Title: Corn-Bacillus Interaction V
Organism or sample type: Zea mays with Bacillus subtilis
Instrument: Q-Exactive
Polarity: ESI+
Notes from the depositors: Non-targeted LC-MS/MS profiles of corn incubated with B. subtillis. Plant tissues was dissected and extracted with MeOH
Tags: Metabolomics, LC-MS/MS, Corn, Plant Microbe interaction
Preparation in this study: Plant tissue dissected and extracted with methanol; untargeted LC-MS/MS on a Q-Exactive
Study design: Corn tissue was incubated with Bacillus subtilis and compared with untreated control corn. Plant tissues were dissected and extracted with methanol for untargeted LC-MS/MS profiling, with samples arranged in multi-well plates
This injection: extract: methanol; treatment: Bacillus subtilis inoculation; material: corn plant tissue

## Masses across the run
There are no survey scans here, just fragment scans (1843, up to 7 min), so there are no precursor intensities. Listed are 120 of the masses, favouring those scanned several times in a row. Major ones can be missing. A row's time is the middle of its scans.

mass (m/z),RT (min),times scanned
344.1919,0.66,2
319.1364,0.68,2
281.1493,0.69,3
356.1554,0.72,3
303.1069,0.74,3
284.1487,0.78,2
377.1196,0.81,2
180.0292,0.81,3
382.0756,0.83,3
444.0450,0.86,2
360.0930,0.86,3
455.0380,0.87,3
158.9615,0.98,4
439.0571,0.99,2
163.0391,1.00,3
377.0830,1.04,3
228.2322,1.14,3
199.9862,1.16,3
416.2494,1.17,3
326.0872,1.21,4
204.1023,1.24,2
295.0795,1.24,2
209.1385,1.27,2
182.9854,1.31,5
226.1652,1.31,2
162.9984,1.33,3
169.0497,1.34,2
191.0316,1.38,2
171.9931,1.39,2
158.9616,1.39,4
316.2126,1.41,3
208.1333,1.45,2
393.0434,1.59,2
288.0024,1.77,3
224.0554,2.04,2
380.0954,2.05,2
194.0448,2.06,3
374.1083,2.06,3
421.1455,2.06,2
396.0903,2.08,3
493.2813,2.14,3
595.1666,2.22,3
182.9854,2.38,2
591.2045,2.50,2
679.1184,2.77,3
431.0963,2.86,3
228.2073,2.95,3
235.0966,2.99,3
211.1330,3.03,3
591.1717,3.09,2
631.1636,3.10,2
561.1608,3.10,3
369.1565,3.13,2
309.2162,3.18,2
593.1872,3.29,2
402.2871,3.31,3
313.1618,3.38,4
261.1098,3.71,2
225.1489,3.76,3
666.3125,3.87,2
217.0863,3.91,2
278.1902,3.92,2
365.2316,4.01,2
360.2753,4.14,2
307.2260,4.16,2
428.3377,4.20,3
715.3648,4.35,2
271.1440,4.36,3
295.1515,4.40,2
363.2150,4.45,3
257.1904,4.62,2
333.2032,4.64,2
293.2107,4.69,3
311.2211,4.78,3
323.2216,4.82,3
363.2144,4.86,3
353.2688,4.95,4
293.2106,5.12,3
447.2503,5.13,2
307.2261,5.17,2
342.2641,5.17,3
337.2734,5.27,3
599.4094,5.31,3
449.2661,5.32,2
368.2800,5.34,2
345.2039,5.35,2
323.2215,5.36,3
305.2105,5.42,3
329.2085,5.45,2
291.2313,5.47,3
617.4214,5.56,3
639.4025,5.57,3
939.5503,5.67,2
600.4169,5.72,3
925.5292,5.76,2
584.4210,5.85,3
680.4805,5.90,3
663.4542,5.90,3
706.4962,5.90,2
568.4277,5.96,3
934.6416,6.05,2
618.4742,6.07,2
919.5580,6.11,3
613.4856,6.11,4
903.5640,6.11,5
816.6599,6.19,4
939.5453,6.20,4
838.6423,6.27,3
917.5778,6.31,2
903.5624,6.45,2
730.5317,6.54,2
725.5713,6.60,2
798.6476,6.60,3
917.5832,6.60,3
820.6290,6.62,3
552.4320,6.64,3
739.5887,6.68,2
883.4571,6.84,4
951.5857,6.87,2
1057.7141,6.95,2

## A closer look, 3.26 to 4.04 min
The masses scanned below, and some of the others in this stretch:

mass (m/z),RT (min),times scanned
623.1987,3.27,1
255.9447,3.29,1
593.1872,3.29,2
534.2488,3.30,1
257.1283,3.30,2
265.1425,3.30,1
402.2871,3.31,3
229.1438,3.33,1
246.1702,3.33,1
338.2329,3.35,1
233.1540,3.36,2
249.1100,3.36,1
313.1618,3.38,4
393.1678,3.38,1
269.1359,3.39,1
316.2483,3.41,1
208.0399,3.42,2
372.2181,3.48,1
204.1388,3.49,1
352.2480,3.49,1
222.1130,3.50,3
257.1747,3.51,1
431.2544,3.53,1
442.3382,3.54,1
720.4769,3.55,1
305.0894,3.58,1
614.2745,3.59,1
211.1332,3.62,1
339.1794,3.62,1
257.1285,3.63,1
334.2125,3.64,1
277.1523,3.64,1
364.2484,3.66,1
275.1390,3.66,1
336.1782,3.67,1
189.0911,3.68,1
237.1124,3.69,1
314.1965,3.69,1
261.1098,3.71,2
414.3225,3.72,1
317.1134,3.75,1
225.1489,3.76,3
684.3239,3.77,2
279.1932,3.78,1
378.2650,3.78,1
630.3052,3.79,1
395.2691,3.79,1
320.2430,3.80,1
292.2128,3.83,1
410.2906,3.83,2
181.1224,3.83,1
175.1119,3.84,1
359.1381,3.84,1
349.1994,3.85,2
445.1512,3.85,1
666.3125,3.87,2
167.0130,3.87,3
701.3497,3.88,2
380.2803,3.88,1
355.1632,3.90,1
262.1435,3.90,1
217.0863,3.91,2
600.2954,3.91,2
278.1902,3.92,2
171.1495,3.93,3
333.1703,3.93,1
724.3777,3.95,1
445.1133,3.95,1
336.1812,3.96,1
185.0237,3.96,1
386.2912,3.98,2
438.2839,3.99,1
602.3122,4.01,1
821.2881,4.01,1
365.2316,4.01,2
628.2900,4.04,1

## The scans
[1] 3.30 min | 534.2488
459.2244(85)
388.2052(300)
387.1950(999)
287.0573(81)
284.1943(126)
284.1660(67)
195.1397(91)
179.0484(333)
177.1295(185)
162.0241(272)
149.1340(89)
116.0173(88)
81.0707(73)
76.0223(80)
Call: C23H40N3O9S+; most likely C23H39N3O9S as [M+H]+. No structure assigned. (p = 0.91).
Annotated peaks: 76.0223 C2H6NS+; 81.0707 C6H9+; 116.0173 C4H6NOS+; 162.0241 C8H6N2S+•; 387.1950 C18H31N2O5S+ (C5H9NO4 lost); 388.2052 C21H30N3O2S+

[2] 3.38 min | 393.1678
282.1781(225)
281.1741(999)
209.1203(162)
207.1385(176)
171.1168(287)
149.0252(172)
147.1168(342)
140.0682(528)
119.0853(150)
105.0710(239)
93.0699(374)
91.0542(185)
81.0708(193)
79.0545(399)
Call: By mass alone: 171.1168 C13H15+, 147.1168 C11H15+, 119.0853 C9H11+, 93.0699 C7H9+, 91.0542 C7H7+, 79.0545 C6H7+. Possible markers: 91.0542 (benzyl or tropylium). No confident formula. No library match.

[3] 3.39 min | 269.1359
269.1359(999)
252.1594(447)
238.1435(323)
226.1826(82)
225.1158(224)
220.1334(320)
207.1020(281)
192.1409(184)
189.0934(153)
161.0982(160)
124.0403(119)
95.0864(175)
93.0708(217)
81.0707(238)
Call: The ion is C12H22NaO5+. This scan alone may not settle the call. Some main peaks are unassigned, so the spectrum may be mixed.

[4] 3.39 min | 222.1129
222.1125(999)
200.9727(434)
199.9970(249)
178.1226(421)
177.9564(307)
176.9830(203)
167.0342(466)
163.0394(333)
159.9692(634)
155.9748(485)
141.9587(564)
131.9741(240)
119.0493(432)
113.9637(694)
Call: The ion is C12H16NO3+. This scan alone may not settle the call. Some main peaks are unassigned, so the spectrum may be mixed.

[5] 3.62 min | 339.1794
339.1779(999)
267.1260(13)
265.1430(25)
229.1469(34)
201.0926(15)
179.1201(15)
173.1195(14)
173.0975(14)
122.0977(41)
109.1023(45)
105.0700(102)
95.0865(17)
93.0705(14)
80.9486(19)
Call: By mass alone: 105.0700 C8H9+, 93.0705 C7H9+. No confident formula. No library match.

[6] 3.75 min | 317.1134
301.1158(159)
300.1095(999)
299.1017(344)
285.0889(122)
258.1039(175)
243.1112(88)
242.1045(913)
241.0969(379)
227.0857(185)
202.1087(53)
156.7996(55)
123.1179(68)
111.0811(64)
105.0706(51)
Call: Best ion formula, uncertain: C16H17N2O5+. (p = 0.65).
Ranked candidates for C16H16N2O5 [M+H]+: 35% COC(=O)c1c(C)nc(C)c(C(=O)OC)c1-c1ccc[n+]([O-])c1; 13% Streptoarylpyrazole A, COC(=O)C=Cc1ccc(-n2cc[n+]([O-])c(C)c2=O)c(OC)c1; 52% other
Annotated peaks: 105.0706 C8H9+; 111.0811 C7H11O+; 241.0969 C14H13N2O2+ (C2H4O3 lost); 242.1045 C14H14N2O2+•; 299.1017 C16H15N2O4+ (H2O lost); 300.1095 C16H16N2O4+•

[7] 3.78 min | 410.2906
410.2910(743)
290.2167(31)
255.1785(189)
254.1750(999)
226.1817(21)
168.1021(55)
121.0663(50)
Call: Best ion formula, uncertain: C23H40NO5+. This scan alone may not settle the call. (p = 0.76).
Annotated peaks: 168.1021 C9H14NO2+; 254.1750 C14H24NO3+ (C9H16O2 lost); 410.2910 C23H40NO5+ precursor

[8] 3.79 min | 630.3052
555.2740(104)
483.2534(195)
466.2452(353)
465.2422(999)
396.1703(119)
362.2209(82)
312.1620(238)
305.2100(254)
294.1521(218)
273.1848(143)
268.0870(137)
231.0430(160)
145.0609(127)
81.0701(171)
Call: Precursor loses C2H5NO2 to 555.2740. By mass alone: 145.0609 C5H9N2O3+, 81.0701 C6H9+. No confident formula. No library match.

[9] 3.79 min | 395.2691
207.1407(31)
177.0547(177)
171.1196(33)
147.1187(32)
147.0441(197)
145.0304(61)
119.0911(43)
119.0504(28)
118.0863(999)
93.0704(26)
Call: Ranked ion formulas (unconfirmed): C25H35N2O2+ 0.52. If right, neutral C25H34N2O2, [M+H]+. If C25H35N2O2+: peaks explained: 147.0441 C9H7O2+, 118.0863 C5H12NO2+. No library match.

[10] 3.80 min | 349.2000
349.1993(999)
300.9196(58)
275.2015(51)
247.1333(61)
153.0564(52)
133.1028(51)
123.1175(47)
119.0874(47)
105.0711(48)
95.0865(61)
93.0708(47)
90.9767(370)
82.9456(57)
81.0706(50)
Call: Best ion formula, uncertain: C20H29O5+. This scan alone may not settle the call.

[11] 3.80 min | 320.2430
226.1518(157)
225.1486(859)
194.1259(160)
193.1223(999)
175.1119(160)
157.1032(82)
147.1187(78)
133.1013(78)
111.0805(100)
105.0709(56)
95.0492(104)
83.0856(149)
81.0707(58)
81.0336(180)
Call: Best ion formula, uncertain: C16H34NO5+. The call may need more than this one scan. (p = 0.76).
Annotated peaks: 81.0336 C5H5O+; 81.0707 C6H9+; 83.0856 C6H11+; 95.0492 C6H7O+; 105.0709 C8H9+; 111.0805 C7H11O+; 133.1013 C10H13+; 175.1119 C12H15O+; 225.1486 C13H21O3+

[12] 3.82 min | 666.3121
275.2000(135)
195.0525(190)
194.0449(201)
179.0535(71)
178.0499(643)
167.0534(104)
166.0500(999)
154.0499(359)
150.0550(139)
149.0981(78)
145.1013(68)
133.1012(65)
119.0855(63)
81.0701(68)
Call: By mass alone: 154.0499 C7H8NO3+, 145.1013 C11H13+, 133.1012 C10H13+, 119.0855 C9H11+, 81.0701 C6H9+. No confident formula. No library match.

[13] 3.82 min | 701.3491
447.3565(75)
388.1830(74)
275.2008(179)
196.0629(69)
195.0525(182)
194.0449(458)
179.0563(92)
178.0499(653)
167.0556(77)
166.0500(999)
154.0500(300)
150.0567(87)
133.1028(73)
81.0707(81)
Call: By mass alone: 154.0500 C7H8NO3+. Ranked ion formulas (unconfirmed): C40H47F2N4O5+ 0.43. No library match.

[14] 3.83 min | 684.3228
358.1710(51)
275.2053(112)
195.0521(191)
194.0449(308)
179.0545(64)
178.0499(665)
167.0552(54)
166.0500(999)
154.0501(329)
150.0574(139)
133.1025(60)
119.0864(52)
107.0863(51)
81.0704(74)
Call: By mass alone: 154.0501 C7H8NO3+, 81.0704 C6H9+. No confident formula. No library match.

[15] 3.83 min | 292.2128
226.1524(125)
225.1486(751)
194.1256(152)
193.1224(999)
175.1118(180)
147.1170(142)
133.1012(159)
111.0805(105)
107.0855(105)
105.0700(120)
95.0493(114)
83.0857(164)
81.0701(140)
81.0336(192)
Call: By mass alone: 83.0857 C6H11+, 81.0701 C6H9+, 81.0336 C5H5O+. Ranked ion formulas (unconfirmed): C14H30NO5+ 0.25. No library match.

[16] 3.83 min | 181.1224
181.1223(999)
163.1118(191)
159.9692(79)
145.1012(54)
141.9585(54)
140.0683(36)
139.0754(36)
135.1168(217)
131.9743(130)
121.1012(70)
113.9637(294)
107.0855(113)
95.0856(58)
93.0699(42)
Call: C11H17O2+; most likely C11H16O2 as [M+H]+. No structure assigned. (p = 0.90).
Annotated peaks: 93.0699 C7H9+ (C4H8O2 lost); 95.0856 C7H11+ (C4H6O2 lost); 107.0855 C8H11+ (C3H6O2 lost); 121.1012 C9H13+ (C2H4O2 lost); 135.1168 C10H15+ (CH2O2 lost); 139.0754 C8H11O2+ (C3H6 lost); 145.1012 C11H13+ (2 H2O lost); 163.1118 C11H15O+ (H2O lost); 181.1223 C11H17O2+ precursor

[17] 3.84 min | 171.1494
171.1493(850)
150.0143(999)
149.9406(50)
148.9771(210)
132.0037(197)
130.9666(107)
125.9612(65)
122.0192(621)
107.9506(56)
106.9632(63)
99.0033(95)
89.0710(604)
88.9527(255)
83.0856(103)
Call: Best ion formula, uncertain: C9H19N2O+. The call may need more than this one scan. Some main peaks are unassigned, so the spectrum may be mixed.

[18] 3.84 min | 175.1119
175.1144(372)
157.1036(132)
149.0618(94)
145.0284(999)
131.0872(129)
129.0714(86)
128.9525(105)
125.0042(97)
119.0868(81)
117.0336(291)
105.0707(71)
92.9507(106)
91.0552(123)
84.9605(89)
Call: The ion is C12H15O+. Possibly formed in the source. Some main peaks are unassigned, so the spectrum may be mixed.

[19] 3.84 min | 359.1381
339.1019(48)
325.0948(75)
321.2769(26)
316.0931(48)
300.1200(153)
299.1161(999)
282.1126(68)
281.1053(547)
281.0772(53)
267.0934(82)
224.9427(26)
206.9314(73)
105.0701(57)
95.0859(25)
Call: Precursor loses C2H4O2 to 299.1161. By mass alone: 105.0701 C8H9+. No confident formula. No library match.

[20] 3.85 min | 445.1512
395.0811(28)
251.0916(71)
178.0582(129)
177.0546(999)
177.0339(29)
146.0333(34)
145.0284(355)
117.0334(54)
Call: Tentatively Diferuloyl glycerol, COc1cc(C=CC(=O)OCC(O)COC(=O)C=Cc2ccc(O)c(OC)c2)ccc1O (C23H24O9, [M+H]+). (p = 0.61). Likely class: Cinnamic acids and derivatives.
Ranked candidates for C23H24O9 [M+H]+: 61% Diferuloyl glycerol, COc1cc(C=CC(=O)OCC(O)COC(=O)C=Cc2ccc(O)c(OC)c2)ccc1O; 26% 1,2-diferuloyl-glycerol, COc1cc(C=CC(=O)OCC(CO)OC(=O)C=Cc2ccc(O)c(OC)c2)ccc1O; 13% other
Annotated peaks: 117.0334 C8H5O+; 145.0284 C9H5O2+; 177.0546 C10H9O3+; 251.0916 C13H15O5+ (C10H10O4 lost)

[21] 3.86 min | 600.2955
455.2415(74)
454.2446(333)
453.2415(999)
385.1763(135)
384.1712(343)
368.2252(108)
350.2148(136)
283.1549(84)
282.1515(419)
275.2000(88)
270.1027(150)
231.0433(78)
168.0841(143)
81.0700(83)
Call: Best ion formula, uncertain: C28H46N3O9S+. This scan alone may not settle the call. (p = 0.67).
Annotated peaks: 81.0700 C6H9+; 168.0841 C9H14NS+; 270.1027 C18H12N3+; 275.2000 C18H27O2+; 282.1515 C15H24NO2S+; 350.2148 C20H32NO2S+; 368.2252 C20H34NO3S+; 384.1712 C18H28N2O5S+•; 453.2415 C23H37N2O5S+ (C5H9NO4 lost)

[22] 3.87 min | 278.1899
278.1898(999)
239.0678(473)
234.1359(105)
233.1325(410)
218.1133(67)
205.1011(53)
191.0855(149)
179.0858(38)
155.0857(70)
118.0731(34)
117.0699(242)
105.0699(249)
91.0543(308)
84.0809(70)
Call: The ion is C20H24N+. (p = 1.00). Likely class: Dibenzocycloheptenes.
Annotated peaks: 84.0809 C5H10N+ (C15H14 lost); 91.0543 C7H7+ (C13H17N lost); 105.0699 C8H9+ (C12H15N lost); 117.0699 C9H9+ (C11H15N lost); 155.0857 C12H11+ (C8H13N lost); 179.0858 C14H11+ (C6H13N lost); 191.0855 C15H11+ (C5H13N lost); 205.1011 C16H13+ (C4H11N lost); 233.1325 C18H17+ (C2H7N lost); 278.1898 C20H24N+ precursor

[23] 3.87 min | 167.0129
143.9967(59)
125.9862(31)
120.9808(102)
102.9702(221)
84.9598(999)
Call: Reads as inorganic or metal-containing ion. (p = 0.80)

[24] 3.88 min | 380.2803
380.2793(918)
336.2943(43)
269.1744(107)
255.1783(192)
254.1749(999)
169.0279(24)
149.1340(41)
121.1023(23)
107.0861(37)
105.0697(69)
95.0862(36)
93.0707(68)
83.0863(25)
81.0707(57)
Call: Best ion formula, uncertain: C22H38NO4+. (p = 0.63).
Annotated peaks: 81.0707 C6H9+; 93.0707 C7H9+; 105.0697 C8H9+; 254.1749 C14H24NO3+ (C8H14O lost); 269.1744 C15H25O4+ (C7H13N lost); 380.2793 C22H38NO4+ precursor

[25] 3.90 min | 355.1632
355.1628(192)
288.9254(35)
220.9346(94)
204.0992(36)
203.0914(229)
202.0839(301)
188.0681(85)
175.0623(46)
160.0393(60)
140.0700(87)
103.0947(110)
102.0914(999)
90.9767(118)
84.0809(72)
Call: By mass alone: 102.0914 C5H12NO+, 84.0809 C5H10N+. No confident formula. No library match.

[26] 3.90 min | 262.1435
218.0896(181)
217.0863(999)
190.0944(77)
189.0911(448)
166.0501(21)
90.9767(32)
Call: Best ion formula, uncertain: C15H20NO3+. (p = 0.80).
Annotated peaks: 189.0911 C12H13O2+ (C3H7NO lost); 217.0863 C13H13O3+ (C2H7N lost)

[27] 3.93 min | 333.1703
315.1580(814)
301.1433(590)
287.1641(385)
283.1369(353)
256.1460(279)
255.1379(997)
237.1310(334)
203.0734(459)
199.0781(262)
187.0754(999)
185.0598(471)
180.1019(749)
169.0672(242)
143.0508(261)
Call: C19H25O5+; most likely C19H24O5 as [M+H]+. No structure assigned. (p = 0.89).
Annotated peaks: 185.0598 C12H9O2+ (C7H16O3 lost); 187.0754 C12H11O2+ (C7H14O3 lost); 255.1379 C17H19O2+ (C2H6O3 lost); 256.1460 C17H20O2+•; 287.1641 C18H23O3+ (CH2O2 lost); 301.1433 C18H21O4+ (CH4O lost); 315.1580 C19H23O4+ (H2O lost)

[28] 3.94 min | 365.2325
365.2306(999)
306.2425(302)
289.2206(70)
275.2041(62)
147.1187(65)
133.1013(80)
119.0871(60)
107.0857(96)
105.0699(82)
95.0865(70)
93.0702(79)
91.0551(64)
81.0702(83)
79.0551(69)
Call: The ion is C21H33O5+. This scan alone may not settle the call.

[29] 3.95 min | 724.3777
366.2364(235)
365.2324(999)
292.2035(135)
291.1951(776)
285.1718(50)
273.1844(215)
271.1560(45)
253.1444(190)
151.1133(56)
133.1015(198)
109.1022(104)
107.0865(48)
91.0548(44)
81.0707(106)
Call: Best ion formula, uncertain: C33H58NO16+. This ion alone may not settle the call. (p = 0.58).
Annotated peaks: 81.0707 C6H9+; 91.0548 C7H7+; 107.0865 C8H11+; 133.1015 C10H13+; 253.1444 C14H21O4+; 273.1844 C18H25O2+; 291.1951 C18H27O3+; 292.2035 C18H28O3+•; 365.2324 C21H33O5+

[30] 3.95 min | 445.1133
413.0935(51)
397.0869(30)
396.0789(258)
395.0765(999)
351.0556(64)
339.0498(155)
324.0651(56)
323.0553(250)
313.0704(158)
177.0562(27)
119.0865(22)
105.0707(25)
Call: Best ion formula, uncertain: C22H21O10+. (p = 0.68).
Annotated peaks: 313.0704 C17H13O6+ (C5H8O4 lost); 323.0553 C18H11O6+ (C4H10O4 lost); 339.0498 C18H11O7+ (C4H10O3 lost); 395.0765 C21H15O8+

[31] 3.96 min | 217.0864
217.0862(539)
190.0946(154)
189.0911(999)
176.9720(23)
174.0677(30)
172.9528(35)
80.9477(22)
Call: Best ion formula, uncertain: C13H13O3+. (p = 0.63).
Annotated peaks: 189.0911 C12H13O2+ (CO lost); 217.0862 C13H13O3+ precursor

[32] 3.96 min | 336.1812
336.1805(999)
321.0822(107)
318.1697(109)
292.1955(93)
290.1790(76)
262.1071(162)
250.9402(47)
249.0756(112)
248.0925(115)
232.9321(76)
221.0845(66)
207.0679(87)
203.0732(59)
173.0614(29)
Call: C18H26NO5+; most likely C18H25NO5 as [M+H]+. No structure assigned.

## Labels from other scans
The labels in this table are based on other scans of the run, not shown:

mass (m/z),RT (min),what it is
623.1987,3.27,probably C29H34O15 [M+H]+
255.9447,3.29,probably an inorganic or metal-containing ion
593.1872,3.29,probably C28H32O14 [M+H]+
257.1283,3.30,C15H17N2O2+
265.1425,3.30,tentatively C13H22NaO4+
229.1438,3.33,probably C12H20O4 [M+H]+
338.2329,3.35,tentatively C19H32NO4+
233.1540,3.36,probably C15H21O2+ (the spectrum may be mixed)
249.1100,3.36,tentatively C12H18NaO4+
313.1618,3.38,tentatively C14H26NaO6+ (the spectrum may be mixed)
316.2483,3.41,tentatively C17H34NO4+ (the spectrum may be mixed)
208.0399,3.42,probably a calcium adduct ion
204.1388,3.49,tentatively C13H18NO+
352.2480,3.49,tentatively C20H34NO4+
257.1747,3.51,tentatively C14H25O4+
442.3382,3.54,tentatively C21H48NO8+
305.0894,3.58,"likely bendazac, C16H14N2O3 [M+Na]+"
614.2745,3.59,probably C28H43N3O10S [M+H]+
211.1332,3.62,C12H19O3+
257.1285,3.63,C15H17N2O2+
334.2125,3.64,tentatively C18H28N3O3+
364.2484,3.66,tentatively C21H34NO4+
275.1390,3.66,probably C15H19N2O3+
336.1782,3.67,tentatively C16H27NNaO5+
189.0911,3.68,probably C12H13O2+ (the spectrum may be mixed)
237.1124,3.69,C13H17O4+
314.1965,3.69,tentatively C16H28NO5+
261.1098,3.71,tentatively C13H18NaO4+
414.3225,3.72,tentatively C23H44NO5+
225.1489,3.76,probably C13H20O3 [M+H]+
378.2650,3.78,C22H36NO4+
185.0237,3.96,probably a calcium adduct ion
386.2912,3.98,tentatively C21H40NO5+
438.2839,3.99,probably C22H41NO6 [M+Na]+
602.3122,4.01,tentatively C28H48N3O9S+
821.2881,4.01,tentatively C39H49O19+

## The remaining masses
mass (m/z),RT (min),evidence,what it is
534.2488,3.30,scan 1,probably C23H39N3O9S [M+H]+
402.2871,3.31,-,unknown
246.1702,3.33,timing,probably [M+NH4]+ of the molecule that gives 229.1438 (C12H20O4)
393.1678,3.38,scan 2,unknown
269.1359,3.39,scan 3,probably C12H22NaO5+ (the spectrum may be mixed)
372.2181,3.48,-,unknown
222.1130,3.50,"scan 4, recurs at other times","probably C12H16NO3+ (the spectrum may be mixed) (perhaps background, or a peak's tail)"
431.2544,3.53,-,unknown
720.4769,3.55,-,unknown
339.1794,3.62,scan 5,unknown
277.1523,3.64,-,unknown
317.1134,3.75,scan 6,tentatively C16H17N2O5+
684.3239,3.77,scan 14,unknown
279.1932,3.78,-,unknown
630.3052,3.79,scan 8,unknown
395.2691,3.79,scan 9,unknown
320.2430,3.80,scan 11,tentatively C16H34NO5+
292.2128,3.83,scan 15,unknown
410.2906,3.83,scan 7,tentatively C23H40NO5+
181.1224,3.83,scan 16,probably C11H16O2 [M+H]+
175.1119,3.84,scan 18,probably C12H15O+ (the spectrum may be mixed)
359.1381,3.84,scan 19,unknown
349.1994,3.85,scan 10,tentatively C20H29O5+
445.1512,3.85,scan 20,"tentatively Diferuloyl glycerol, C23H24O9 [M+H]+"
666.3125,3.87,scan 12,unknown
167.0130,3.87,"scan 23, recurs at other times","probably an inorganic or metal-containing ion (perhaps background, or a peak's tail)"
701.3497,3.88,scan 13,unknown
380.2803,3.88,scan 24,tentatively C22H38NO4+
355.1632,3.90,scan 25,unknown
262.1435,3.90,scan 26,tentatively C15H20NO3+
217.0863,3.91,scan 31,tentatively C13H13O3+
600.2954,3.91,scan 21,tentatively C28H46N3O9S+
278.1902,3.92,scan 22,C20H24N+
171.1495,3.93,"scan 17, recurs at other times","tentatively C9H19N2O+ (the spectrum may be mixed) (perhaps background, or a peak's tail)"
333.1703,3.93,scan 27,probably C19H24O5 [M+H]+
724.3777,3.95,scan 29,tentatively C33H58NO16+
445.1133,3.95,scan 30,tentatively C22H21O10+
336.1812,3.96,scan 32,probably C18H25NO5 [M+H]+
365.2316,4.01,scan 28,probably C21H33O5+
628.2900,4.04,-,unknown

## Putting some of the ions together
- At 3.33 min, 2 masses probably come from one molecule, C12H20O4: 229.1438 [M+H]+ and 246.1702 [M+NH4]+.